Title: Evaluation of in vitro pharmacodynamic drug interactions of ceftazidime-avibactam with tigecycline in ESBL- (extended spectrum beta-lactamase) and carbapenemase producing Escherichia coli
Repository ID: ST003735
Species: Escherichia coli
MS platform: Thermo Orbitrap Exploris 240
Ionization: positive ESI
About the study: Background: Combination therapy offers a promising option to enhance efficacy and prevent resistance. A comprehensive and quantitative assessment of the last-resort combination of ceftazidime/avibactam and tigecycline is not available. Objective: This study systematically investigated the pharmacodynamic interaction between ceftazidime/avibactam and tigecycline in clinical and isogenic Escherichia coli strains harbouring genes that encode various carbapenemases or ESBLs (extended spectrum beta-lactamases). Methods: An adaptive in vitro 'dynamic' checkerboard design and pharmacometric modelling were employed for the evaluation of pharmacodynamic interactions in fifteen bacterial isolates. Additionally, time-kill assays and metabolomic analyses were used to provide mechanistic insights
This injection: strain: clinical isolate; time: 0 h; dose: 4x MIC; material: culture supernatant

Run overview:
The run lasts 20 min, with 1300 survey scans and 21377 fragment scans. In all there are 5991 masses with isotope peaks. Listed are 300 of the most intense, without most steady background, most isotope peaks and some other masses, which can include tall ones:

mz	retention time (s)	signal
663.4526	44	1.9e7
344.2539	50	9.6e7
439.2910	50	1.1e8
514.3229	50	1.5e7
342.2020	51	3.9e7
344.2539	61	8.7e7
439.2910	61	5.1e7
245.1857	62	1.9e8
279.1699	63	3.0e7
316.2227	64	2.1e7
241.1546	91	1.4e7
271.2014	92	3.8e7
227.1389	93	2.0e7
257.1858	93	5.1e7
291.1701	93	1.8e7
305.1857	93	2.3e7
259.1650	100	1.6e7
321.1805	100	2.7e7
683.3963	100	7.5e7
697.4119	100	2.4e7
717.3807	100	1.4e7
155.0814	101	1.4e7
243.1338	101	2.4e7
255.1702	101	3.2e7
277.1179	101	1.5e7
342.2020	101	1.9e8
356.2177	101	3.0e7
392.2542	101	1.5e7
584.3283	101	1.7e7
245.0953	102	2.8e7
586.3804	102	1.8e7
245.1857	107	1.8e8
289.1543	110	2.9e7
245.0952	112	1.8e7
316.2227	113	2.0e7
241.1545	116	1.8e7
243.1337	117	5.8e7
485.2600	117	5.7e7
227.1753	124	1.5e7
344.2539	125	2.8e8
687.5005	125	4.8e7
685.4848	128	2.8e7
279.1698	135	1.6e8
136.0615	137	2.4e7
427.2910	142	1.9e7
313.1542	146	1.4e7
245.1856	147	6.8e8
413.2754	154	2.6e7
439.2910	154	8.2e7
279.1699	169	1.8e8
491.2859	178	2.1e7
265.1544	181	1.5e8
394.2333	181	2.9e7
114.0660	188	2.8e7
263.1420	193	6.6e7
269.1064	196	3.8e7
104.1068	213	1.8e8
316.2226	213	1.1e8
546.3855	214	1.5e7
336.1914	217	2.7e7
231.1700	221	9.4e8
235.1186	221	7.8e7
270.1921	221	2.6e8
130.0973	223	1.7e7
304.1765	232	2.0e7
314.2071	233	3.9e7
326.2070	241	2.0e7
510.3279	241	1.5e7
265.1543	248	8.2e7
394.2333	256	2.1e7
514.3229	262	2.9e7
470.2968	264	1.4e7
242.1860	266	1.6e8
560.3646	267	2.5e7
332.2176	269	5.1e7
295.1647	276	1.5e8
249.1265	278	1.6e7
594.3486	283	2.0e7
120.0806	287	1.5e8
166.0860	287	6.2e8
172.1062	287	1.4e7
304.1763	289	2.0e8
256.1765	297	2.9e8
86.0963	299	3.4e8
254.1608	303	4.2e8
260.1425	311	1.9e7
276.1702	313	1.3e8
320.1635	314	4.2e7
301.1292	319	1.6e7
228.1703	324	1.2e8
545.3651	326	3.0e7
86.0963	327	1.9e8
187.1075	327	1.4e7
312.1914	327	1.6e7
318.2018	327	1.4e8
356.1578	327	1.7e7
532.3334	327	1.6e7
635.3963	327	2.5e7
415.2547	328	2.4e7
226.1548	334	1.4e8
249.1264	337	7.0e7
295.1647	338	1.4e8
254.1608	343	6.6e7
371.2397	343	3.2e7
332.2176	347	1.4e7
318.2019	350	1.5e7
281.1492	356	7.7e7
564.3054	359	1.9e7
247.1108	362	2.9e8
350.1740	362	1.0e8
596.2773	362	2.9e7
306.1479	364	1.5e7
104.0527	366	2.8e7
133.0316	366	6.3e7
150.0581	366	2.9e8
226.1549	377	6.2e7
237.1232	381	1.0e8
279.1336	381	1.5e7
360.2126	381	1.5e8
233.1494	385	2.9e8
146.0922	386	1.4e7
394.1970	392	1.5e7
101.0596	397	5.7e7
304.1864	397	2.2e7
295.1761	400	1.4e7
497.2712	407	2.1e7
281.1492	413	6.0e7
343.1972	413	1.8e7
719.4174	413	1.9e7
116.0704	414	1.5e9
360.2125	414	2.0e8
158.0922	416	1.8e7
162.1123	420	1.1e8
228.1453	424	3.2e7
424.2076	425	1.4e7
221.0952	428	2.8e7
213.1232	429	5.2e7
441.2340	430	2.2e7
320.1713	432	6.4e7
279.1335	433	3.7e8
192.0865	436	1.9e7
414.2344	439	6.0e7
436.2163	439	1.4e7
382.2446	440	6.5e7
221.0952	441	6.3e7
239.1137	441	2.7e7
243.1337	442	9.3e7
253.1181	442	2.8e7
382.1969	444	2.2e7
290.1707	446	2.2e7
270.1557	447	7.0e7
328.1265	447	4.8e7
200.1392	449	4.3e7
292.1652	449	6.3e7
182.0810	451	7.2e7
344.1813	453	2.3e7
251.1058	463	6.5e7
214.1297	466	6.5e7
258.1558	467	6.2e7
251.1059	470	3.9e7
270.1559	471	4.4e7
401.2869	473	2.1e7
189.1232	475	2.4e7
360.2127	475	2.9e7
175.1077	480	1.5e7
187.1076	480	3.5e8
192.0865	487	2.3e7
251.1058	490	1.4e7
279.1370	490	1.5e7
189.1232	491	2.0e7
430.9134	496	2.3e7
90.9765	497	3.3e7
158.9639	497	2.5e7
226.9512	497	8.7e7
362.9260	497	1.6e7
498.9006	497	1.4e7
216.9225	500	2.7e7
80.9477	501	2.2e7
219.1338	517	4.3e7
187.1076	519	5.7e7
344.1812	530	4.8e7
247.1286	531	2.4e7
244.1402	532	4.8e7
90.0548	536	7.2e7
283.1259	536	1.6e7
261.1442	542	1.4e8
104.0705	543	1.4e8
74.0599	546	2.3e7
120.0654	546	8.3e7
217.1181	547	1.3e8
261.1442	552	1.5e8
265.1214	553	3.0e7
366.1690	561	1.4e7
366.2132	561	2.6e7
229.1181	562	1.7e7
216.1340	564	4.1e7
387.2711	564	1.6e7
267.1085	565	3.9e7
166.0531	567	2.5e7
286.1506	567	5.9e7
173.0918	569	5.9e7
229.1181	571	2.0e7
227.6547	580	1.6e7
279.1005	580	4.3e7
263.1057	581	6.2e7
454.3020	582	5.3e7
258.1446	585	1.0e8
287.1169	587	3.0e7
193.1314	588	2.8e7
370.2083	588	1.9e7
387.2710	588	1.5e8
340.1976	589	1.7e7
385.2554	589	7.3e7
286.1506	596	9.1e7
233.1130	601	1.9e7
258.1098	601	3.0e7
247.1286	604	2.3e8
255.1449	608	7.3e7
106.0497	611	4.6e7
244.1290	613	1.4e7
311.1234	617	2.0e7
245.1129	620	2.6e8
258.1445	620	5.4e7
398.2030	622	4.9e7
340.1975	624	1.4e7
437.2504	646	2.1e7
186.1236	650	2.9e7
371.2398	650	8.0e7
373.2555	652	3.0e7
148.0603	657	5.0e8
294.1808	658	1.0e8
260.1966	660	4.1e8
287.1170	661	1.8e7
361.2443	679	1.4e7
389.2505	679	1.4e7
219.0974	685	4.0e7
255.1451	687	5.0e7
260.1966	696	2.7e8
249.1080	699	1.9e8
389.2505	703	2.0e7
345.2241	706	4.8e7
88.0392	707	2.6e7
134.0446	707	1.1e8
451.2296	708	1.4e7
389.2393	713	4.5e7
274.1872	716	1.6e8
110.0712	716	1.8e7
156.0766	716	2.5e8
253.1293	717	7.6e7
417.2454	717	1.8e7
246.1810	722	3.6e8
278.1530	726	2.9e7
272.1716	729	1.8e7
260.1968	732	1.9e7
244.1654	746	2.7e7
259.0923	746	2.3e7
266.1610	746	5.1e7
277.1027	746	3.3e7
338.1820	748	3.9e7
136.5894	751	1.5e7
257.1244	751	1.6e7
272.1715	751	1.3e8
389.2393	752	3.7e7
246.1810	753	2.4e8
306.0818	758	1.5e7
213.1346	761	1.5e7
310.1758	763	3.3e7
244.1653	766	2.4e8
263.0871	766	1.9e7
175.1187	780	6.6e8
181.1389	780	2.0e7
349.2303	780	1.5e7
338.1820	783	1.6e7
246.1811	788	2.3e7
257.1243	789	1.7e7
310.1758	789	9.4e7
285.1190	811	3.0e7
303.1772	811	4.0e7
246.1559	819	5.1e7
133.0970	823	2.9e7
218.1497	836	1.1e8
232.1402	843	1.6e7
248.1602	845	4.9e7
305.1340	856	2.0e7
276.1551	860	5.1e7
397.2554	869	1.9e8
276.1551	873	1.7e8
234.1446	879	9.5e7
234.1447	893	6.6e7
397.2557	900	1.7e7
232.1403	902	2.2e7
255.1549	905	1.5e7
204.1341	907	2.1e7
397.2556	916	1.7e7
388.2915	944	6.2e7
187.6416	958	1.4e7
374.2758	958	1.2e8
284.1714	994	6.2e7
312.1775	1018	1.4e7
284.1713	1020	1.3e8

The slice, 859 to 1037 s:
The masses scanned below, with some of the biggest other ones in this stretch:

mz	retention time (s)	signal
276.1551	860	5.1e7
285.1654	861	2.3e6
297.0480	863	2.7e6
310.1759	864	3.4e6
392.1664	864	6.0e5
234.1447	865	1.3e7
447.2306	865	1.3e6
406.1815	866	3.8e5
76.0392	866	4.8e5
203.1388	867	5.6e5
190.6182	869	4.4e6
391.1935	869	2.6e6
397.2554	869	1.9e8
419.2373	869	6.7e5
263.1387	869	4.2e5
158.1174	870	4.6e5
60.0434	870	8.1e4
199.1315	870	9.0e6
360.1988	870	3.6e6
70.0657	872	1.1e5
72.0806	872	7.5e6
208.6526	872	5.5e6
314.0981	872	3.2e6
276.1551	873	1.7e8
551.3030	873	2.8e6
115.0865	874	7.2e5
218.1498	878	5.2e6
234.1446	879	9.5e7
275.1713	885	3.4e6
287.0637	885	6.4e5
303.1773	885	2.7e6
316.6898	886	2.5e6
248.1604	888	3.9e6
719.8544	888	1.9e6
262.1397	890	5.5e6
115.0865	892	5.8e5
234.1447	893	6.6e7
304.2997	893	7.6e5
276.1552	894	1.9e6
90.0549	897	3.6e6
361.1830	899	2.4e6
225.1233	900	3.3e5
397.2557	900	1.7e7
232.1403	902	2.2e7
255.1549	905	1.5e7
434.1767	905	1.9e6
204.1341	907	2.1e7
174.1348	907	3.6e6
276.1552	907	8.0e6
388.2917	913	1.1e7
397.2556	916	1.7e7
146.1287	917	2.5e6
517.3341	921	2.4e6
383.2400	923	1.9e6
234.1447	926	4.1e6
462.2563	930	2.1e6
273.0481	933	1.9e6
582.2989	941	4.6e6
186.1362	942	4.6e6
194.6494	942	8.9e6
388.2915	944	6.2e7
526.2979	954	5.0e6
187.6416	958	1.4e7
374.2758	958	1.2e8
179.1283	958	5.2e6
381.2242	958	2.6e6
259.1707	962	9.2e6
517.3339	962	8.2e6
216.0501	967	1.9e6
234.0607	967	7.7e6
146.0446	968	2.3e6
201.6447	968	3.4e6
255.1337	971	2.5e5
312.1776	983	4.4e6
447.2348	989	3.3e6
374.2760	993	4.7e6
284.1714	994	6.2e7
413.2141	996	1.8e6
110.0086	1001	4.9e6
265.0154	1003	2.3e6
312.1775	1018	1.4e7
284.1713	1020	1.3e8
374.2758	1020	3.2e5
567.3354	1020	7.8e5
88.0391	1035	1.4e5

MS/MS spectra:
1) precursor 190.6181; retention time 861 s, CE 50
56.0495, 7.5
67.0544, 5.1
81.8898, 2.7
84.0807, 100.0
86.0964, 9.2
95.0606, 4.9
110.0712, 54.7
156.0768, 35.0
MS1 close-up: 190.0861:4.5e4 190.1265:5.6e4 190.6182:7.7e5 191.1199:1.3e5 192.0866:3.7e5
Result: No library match. No formula scored well.

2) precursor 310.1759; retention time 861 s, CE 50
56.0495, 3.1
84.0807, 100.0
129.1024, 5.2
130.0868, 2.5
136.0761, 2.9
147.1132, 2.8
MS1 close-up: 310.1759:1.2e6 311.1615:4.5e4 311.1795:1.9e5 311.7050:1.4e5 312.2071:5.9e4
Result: Tentatively H-Lys-Tyr-OH, NCCCCC(N)C(=O)NC(Cc1ccc(O)cc1)C(=O)O or a related isomer (C15H23N3O4, [M+H]+). Estimated probability 0.52. Class: Carboxylic acids and derivatives.
Candidates for C15H23N3O4 [M+H]+, with the chance of each:
- H-Lys-Tyr-OH, NCCCCC(N)C(=O)NC(Cc1ccc(O)cc1)C(=O)O 0.29
- tyrosyllysine, NCCCCC(NC(=O)C(N)Cc1ccc(O)cc1)C(=O)O 0.07
- something else 0.64

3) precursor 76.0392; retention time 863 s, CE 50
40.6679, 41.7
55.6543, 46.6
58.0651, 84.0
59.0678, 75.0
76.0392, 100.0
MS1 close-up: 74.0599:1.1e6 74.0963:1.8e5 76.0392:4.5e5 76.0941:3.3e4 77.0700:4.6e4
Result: Best ion formula, uncertain: C2H6NO2+. Some main peaks are unassigned, so the spectrum may be mixed.

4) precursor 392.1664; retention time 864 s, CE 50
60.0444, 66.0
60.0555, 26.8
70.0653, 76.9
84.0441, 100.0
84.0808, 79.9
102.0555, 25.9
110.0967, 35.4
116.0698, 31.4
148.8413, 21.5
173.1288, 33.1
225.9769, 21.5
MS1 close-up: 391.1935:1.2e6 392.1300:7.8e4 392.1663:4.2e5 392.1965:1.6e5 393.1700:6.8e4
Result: Peaks explained: 173.1288 C8H17N2O2+, 110.0967 C7H12N+, 84.0808 C5H10N+, 84.0441 C4H6NO+, 70.0653 C4H8N+, 60.0444 C2H6NO+. Best ion formula, uncertain: C15H26N3O9+. Estimated probability 0.50.

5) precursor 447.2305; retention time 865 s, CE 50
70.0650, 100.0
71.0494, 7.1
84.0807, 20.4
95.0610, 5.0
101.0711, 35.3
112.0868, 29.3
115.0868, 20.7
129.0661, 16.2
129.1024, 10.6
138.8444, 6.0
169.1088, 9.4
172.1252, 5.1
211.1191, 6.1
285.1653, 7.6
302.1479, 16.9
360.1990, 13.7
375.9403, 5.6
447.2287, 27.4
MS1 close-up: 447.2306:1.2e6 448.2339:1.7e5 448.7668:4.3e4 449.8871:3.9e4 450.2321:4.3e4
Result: Assigned product ions: 112.0868 C5H10N3+, 101.0711 C4H9N2O+, 70.0650 C4H8N+. Likely formula C16H30N8O7 ([M+H]+, ion C16H31N8O7+). Estimated probability 0.83. Class: Polypeptides.

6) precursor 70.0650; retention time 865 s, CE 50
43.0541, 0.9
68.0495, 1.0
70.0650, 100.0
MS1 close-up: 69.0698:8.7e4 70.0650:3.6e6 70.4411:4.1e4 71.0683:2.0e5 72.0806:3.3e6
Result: The ion is C4H8N+. Possibly formed in the source.

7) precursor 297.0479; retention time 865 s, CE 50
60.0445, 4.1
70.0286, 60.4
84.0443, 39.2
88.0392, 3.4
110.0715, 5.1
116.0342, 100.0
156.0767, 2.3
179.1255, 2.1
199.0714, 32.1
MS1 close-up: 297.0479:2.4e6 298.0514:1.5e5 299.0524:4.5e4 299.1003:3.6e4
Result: Assigned ions: 199.0714 C8H11N2O4+, 116.0342 C4H6NO3+, 84.0443 C4H6NO+, 70.0286 C3H4NO+, 60.0445 C2H6NO+. Best ion formula, uncertain: C8H14N2O8P+. Estimated probability 0.59.
Candidates for C8H13N2O8P [M+H]+, with the chance of each:
- O=C1CCC(C(=O)NC(COP(=O)(O)O)C(=O)O)N1 (in silico) 0.16
- something else 0.84

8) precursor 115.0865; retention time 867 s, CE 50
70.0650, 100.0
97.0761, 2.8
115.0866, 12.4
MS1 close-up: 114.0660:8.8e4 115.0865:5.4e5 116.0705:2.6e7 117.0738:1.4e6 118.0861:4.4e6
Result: The ion is C5H11N2O+. Estimated probability 1.00. Class: Carboxylic acids and derivatives.
Candidates, with the chance of each:
- 3-aminopiperidin-2-one, NC1CCCNC1=O as [M+H]+ 0.27
- Ornithine, NCCCC(N)C(=O)O as [M+H-H2O]+ 0.27
- prolinamide, NC(=O)C1CCCN1 as [M+H]+ 0.07
- something else 0.39

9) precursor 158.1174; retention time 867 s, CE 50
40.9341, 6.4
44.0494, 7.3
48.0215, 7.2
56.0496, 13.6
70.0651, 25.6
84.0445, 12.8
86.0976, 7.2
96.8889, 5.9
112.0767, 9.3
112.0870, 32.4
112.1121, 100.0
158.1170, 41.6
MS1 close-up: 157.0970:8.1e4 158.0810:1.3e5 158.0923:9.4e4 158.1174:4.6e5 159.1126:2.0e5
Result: Peaks explained: 112.1121 C7H14N+, 84.0445 C4H6NO+, 70.0651 C4H8N+, 56.0496 C3H6N+. Likely formula C8H15NO2 ([M+H]+, ion C8H16NO2+). Estimated probability 0.81. Class: Carboxylic acids and derivatives.
Candidates for C8H15NO2 [M+H]+, with the chance of each:
- 2-(ethenylamino)-4-methylpentanoic acid, C=CNC(CC(C)C)C(=O)O 0.18
- 2-methyl-4-(2-methylpropyl)-1,3-oxazolidin-5-one, CC(C)CC1NC(C)OC1=O 0.09
- 2-(pentylideneamino)propanoic acid, CCCCC=NC(C)C(=O)O 0.06
- C=CNC(C(=O)O)C(C)CC (in silico) 0.05
- something else 0.62

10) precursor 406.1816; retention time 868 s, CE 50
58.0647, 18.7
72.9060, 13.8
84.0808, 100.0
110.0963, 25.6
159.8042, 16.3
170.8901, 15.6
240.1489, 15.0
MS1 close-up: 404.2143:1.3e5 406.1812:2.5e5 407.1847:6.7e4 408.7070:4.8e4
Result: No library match. Tentative formulas, best first: C16H28N3O9+, score 0.79. If C16H28N3O9+: assigned ions: 240.1489 C15H18N3+, 110.0963 C7H12N+, 84.0808 C5H10N+, 58.0647 C3H8N+.

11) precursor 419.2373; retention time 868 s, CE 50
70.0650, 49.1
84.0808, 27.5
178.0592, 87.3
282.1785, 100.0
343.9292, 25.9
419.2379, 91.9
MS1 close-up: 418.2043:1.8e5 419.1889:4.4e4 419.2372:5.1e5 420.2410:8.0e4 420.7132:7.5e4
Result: Likely formula C18H32N6O4 ([M+Na]+, ion C18H32N6NaO4+). Estimated probability 0.71.
Candidates for C18H32N6O4 [M+Na]+, with the chance of each:
- CC(C)CC(NC(=O)C(N)CCCCN)C(=O)NC(Cc1cnc[nH]1)C(=O)O 0.15
- something else 0.85

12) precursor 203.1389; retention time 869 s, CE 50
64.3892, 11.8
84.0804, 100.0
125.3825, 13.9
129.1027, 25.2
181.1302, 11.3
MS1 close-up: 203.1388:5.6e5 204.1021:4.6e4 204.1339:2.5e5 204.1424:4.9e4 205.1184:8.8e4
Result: Assigned ions: 129.1027 C6H13N2O+, 84.0804 C5H10N+. The ion is C9H19N2O3+. Estimated probability 0.99. Class: Carboxylic acids and derivatives.
Candidates for C9H18N2O3 [M+H]+, with the chance of each:
- N6-Propionyl-lysine, CCC(=O)NCCCCC(N)C(=O)O 0.10
- something else 0.90

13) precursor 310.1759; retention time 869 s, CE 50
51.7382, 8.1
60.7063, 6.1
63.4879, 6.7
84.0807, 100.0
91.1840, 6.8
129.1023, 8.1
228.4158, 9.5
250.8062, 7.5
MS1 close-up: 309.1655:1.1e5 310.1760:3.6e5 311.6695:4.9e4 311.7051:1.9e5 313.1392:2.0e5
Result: Assigned ions: 129.1023 C6H13N2O+, 84.0807 C5H10N+. Best ion formula, uncertain: C15H24N3O4+. Estimated probability 0.83.
Candidates for C15H23N3O4 [M+H]+, with the chance of each:
- H-Lys-Tyr-OH, NCCCCC(N)C(=O)NC(Cc1ccc(O)cc1)C(=O)O 0.11
- something else 0.89

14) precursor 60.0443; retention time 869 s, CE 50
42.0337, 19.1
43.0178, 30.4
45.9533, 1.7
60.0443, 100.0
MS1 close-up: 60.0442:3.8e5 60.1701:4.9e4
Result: Peaks explained: 43.0178 C2H3O+, 42.0337 C2H4N+. The ion is C2H6NO+. Possibly formed in the source. Estimated probability 1.00.

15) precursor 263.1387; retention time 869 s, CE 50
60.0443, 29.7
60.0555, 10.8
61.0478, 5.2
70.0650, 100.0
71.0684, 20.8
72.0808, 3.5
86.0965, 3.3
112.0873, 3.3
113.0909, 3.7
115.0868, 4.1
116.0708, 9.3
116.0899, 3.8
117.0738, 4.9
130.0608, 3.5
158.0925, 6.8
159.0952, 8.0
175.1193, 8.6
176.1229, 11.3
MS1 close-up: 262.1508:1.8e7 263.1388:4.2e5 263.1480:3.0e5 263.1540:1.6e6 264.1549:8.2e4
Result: Likely formula C14H18N2O3 ([M+H]+, ion C14H19N2O3+). This scan alone may not settle the call. Estimated probability 0.91. The spectrum may be mixed.
Candidates for C14H18N2O3 [M+H]+, with the chance of each:
- Prolylyphenylalanine, O=C(O)C(Cc1ccccc1)NC(=O)C1CCCN1 0.29
- something else 0.71

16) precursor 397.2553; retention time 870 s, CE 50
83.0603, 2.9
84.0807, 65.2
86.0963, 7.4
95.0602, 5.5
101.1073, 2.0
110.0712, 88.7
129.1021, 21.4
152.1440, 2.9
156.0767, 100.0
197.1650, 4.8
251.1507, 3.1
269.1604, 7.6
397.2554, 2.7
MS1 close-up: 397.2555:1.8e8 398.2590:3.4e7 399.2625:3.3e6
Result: Appears at about the same time as scan 11, and together they fit one molecule, C18H32N6O4, as [M+Na]+ there and [M+H]+ here. Fragments: 156.0767 C6H10N3O2+, 129.1021 C6H13N2O+, 110.0712 C5H8N3+, 84.0807 C5H10N+. Tentatively CC(C)CC(NC(=O)C(Cc1cnc[nH]1)NC(=O)C(N)CCCCN)C(=O)O or a related isomer (C18H32N6O4, [M+H]+). Estimated probability 0.53. Class: Polypeptides.

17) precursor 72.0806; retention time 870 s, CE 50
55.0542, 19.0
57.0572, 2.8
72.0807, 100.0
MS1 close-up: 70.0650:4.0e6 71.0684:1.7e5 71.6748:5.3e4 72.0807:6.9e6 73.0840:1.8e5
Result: The ion is C4H10N+. Possibly formed in the source. Estimated probability 1.00.

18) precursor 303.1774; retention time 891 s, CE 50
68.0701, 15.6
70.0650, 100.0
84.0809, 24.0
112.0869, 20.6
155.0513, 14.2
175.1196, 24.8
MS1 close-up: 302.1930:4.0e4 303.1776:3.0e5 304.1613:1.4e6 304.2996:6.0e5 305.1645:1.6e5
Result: The ion is C11H23N6O4+. Estimated probability 0.97. Class: Polypeptides. This scan alone may not settle the call.

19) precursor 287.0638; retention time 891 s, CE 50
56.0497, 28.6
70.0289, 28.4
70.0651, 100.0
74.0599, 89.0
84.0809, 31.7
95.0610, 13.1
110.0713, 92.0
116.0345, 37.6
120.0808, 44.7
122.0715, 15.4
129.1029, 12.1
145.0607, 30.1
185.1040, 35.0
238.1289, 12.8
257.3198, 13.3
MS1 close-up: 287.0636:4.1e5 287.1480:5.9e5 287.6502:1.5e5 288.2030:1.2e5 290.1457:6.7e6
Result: Likely formula C7H15N2O8P ([M+H]+, ion C7H16N2O8P+). Estimated probability 0.79. Class: Carboxylic acids and derivatives. This scan alone may not settle the call. The spectrum may be mixed.
Candidates for C7H15N2O8P [M+H]+, with the chance of each:
- CC(O)C(N)C(=O)NC(COP(=O)(O)O)C(=O)O (in silico) 0.12
- something else 0.88

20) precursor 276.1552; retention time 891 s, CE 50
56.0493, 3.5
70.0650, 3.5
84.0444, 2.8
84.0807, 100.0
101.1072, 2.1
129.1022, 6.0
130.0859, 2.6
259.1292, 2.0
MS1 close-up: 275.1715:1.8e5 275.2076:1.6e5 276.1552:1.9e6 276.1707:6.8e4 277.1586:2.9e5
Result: Fragment formulas: 129.1022 C6H13N2O+, 84.0807 C5H10N+. Tentatively lysylglutamic acid, NCCCCC(N)C(=O)NC(CCC(=O)O)C(=O)O or a related isomer (C11H21N3O5, [M+H]+). Estimated probability 0.54. Class: Carboxylic acids and derivatives.

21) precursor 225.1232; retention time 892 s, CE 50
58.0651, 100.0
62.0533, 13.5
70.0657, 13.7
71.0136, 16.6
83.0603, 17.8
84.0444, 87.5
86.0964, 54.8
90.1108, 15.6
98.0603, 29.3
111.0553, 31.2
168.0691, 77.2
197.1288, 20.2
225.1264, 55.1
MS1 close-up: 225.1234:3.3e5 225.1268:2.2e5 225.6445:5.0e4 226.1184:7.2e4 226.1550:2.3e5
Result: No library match. No formula scored well. Neutral losses: CO to 197.1288. Fragments with one fitting formula: 111.0553 C5H7N2O+, 98.0603 C5H8NO+, 86.0964 C5H12N+, 84.0444 C4H6NO+, 58.0651 C3H8N+. Often a marker: 86.0964 (leucine or isoleucine immonium), 84.0444 (glutamate or glutamine fragment); isomers are possible.

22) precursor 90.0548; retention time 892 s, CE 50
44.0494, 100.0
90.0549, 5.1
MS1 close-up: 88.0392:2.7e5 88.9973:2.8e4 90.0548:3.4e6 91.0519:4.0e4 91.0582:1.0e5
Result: Tentatively Alanine, CC(N)C(=O)O (C3H7NO2, [M+H]+). Estimated probability 0.51. Class: Carboxylic acids and derivatives.
Candidates for C3H7NO2 [M+H]+, with the chance of each:
- Alanine, CC(N)C(=O)O 0.51
- Sarcosine, CNCC(=O)O 0.13
- something else 0.36

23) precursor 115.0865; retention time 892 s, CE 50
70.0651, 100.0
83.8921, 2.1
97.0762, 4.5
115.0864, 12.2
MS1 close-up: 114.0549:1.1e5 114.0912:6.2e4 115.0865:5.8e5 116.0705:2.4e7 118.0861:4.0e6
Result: The ion is C5H11N2O+. Estimated probability 1.00. Class: Carboxylic acids and derivatives.

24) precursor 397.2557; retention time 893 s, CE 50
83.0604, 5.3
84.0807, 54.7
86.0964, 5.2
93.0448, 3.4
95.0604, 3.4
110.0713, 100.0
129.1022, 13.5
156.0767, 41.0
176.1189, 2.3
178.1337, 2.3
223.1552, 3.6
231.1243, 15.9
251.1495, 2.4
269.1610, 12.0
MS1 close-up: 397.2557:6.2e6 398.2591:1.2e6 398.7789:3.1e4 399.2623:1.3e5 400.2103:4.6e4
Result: Assigned product ions: 156.0767 C6H10N3O2+, 110.0713 C5H8N3+, 84.0807 C5H10N+. Tentatively CC(C)CC(NC(=O)C(Cc1cnc[nH]1)NC(=O)C(N)CCCCN)C(=O)O or a related isomer (C18H32N6O4, [M+H]+). Estimated probability 0.53. Class: Polypeptides.

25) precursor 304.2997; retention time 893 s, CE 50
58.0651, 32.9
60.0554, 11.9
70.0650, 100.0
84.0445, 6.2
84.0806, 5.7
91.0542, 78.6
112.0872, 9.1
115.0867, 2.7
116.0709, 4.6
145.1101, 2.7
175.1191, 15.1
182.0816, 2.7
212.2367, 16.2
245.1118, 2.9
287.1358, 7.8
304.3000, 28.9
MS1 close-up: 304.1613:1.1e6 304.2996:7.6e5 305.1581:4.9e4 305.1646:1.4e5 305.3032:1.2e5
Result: Tentatively Benzododecinium, CCCCCCCCCCCC[N+](C)(C)Cc1ccccc1 or a related isomer (C21H38N, [M]+). This spectrum alone may not be enough to confirm it. Estimated probability 0.50. The spectrum may be mixed.

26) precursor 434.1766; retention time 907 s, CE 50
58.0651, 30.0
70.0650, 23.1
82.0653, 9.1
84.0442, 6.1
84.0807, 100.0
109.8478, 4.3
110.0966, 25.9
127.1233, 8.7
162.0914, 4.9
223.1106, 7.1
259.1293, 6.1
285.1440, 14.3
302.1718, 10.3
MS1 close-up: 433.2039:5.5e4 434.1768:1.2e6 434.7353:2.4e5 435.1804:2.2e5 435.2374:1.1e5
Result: Fragment formulas: 110.0966 C7H12N+, 84.0807 C5H10N+, 58.0651 C3H8N+. C17H28N3O10+ fits the precursor's mass; [M+H]+ of C17H27N3O10. Structure not assigned.

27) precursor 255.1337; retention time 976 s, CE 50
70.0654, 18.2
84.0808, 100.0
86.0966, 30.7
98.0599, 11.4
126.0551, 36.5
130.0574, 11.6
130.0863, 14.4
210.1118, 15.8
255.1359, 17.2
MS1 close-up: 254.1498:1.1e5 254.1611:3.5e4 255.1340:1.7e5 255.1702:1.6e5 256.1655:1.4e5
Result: Assigned product ions: 126.0551 C6H8NO2+, 84.0808 C5H10N+. Likely formula C12H18N2O4 ([M+H]+, ion C12H19N2O4+). Estimated probability 0.94. Class: Carboxylic acids and derivatives.

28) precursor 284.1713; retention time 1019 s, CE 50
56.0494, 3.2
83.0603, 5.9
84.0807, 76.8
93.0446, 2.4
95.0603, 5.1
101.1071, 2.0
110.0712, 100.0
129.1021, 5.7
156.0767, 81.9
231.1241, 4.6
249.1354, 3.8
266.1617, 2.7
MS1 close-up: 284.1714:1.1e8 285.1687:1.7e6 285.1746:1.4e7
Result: Fragment formulas: 156.0767 C6H10N3O2+, 110.0712 C5H8N3+. [M+H]+ of C12H21N5O3; probably lysylhistidine, NCCCCC(N)C(=O)NC(Cc1cnc[nH]1)C(=O)O or a near isomer. Estimated probability 0.72. Class: Carboxylic acids and derivatives.

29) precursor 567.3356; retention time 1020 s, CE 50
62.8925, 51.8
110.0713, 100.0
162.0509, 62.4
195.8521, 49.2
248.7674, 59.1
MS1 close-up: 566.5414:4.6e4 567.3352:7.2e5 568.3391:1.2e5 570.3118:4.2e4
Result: Comes out with scan 28, and together they fit one molecule, C12H21N5O3, as [M+H]+ there and [2M+H]+ here. That would make the ion C24H43N10O6+.

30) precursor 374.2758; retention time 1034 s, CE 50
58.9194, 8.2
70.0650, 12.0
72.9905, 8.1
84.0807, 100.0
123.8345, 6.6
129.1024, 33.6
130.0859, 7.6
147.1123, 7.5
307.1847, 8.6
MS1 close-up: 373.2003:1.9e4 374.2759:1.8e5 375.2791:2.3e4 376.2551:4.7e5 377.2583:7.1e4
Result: Peaks explained: 147.1123 C6H15N2O2+, 130.0859 C6H12NO2+, 129.1024 C6H13N2O+, 84.0807 C5H10N+, 70.0650 C4H8N+. Likely formula C17H35N5O4 ([M+H]+, ion C17H36N5O4+). Estimated probability 0.95.
Candidates for C17H35N5O4 [M+H]+, with the chance of each:
- lysylvalyllysine, CC(C)C(NC(=O)C(N)CCCCN)C(=O)NC(CCCCN)C(=O)O 0.62
- something else 0.38

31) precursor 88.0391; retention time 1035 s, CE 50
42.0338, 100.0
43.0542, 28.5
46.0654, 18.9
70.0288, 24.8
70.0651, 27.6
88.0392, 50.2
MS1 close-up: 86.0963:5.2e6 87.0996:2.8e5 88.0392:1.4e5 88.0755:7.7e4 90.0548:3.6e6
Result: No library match. No formula scored well. Neutral losses: CH2O2 to 42.0338. Fragments with one fitting formula: 70.0288 C3H4NO+, 42.0338 C2H4N+. The spectrum may be mixed.

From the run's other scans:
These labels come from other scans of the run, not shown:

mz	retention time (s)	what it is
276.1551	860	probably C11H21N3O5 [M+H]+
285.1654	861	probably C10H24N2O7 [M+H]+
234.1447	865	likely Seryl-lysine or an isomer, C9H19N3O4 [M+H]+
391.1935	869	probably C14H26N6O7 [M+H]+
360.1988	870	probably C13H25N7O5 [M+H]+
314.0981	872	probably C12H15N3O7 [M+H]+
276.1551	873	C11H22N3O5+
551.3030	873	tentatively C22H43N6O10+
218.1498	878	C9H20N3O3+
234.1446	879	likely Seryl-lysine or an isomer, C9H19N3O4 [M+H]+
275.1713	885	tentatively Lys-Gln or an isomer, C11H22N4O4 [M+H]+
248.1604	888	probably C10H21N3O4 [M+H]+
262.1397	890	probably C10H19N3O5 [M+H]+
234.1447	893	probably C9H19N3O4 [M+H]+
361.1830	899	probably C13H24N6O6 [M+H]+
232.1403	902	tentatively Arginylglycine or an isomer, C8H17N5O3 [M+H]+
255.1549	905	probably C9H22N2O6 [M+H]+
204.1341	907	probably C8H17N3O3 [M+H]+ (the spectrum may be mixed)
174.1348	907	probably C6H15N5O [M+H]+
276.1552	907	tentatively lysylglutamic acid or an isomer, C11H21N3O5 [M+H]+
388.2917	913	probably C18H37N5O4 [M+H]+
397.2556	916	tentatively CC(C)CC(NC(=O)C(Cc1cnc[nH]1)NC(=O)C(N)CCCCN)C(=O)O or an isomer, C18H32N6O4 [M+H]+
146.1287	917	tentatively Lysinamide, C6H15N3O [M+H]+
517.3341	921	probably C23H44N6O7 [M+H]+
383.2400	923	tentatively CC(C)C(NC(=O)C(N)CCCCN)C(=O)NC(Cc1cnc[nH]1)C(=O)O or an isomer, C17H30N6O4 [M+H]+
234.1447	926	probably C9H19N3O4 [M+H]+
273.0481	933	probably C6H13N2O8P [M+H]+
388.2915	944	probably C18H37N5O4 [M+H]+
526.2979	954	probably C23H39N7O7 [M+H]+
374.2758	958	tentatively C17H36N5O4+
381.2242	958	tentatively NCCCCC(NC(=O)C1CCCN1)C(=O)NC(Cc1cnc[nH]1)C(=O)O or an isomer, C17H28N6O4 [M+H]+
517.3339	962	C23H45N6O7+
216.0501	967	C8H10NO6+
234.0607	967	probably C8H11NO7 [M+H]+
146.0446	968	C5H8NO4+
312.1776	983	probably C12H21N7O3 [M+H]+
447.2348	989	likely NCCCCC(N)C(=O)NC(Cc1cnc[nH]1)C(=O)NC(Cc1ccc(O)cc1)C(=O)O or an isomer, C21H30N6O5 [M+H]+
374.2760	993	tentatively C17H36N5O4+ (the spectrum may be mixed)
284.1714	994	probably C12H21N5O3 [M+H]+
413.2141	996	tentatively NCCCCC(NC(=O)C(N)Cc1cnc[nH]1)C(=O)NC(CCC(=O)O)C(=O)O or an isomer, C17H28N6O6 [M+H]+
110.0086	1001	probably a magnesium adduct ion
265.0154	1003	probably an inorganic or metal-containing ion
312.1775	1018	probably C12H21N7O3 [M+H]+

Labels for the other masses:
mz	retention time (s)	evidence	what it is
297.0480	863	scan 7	tentatively C8H14N2O8P+
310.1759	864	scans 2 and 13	tentatively H-Lys-Tyr-OH or an isomer, C15H23N3O4 [M+H]+
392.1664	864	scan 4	tentatively C15H26N3O9+
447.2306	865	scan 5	probably C16H30N8O7 [M+H]+
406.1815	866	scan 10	unassigned
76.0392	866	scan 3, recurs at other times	tentatively C2H6NO2+ (the spectrum may be mixed) (perhaps background, or a peak's tail)
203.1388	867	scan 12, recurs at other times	C9H19N2O3+ (perhaps background, or a peak's tail)
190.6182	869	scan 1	unassigned
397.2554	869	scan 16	tentatively CC(C)CC(NC(=O)C(Cc1cnc[nH]1)NC(=O)C(N)CCCCN)C(=O)O or an isomer, C18H32N6O4 [M+H]+
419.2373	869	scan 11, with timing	probably [M+Na]+ of the molecule that gives 397.2554 (C18H32N6O4)
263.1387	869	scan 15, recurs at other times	probably C14H18N2O3 [M+H]+ (the spectrum may be mixed) (perhaps background, or a peak's tail)
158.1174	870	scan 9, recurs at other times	probably C8H15NO2 [M+H]+ (perhaps background, or a peak's tail)
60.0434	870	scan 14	C2H6NO+
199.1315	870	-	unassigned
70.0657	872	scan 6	probably C4H8N+
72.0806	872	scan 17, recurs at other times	C4H10N+ (perhaps background, or a peak's tail)
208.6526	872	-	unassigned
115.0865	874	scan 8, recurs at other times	C5H11N2O+ (perhaps background, or a peak's tail)
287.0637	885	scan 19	probably C7H15N2O8P [M+H]+ (the spectrum may be mixed)
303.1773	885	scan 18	probably C11H23N6O4+
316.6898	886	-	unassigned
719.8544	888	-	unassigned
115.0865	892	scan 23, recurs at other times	C5H11N2O+ (perhaps background, or a peak's tail)
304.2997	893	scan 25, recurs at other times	tentatively Benzododecinium or an isomer, C21H38N [M]+ (the spectrum may be mixed), usually a lab contaminant (perhaps background, or a peak's tail)
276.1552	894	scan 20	tentatively lysylglutamic acid or an isomer, C11H21N3O5 [M+H]+
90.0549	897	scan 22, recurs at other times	tentatively Alanine, C3H7NO2 [M+H]+ (perhaps background, or a peak's tail)
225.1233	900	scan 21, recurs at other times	unassigned (perhaps background, or a peak's tail)
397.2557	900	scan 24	tentatively CC(C)CC(NC(=O)C(Cc1cnc[nH]1)NC(=O)C(N)CCCCN)C(=O)O or an isomer, C18H32N6O4 [M+H]+
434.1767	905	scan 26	probably C17H27N3O10 [M+H]+
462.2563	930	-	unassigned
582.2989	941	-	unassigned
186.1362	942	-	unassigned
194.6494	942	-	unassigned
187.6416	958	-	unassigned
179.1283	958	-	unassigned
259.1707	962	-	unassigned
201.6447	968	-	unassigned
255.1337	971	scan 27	probably C12H18N2O4 [M+H]+
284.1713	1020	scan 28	likely lysylhistidine or an isomer, C12H21N5O3 [M+H]+
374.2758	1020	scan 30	probably C17H35N5O4 [M+H]+
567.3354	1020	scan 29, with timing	probably [2M+H]+ of the molecule that gives 284.1713 (likely lysylhistidine or an isomer)
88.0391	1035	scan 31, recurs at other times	unassigned (perhaps background, or a peak's tail)

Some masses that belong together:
- At 869 s, 2 masses probably come from one molecule, tentatively CC(C)CC(NC(=O)C(Cc1cnc[nH]1)NC(=O)C(N)CCCCN)C(=O)O or an isomer (C18H32N6O4): 397.2554 [M+H]+ and 419.2373 [M+Na]+.
- At 1020 s, 2 masses probably come from one molecule, likely lysylhistidine or an isomer (C12H21N5O3): 284.1713 [M+H]+ and 567.3354 [2M+H]+.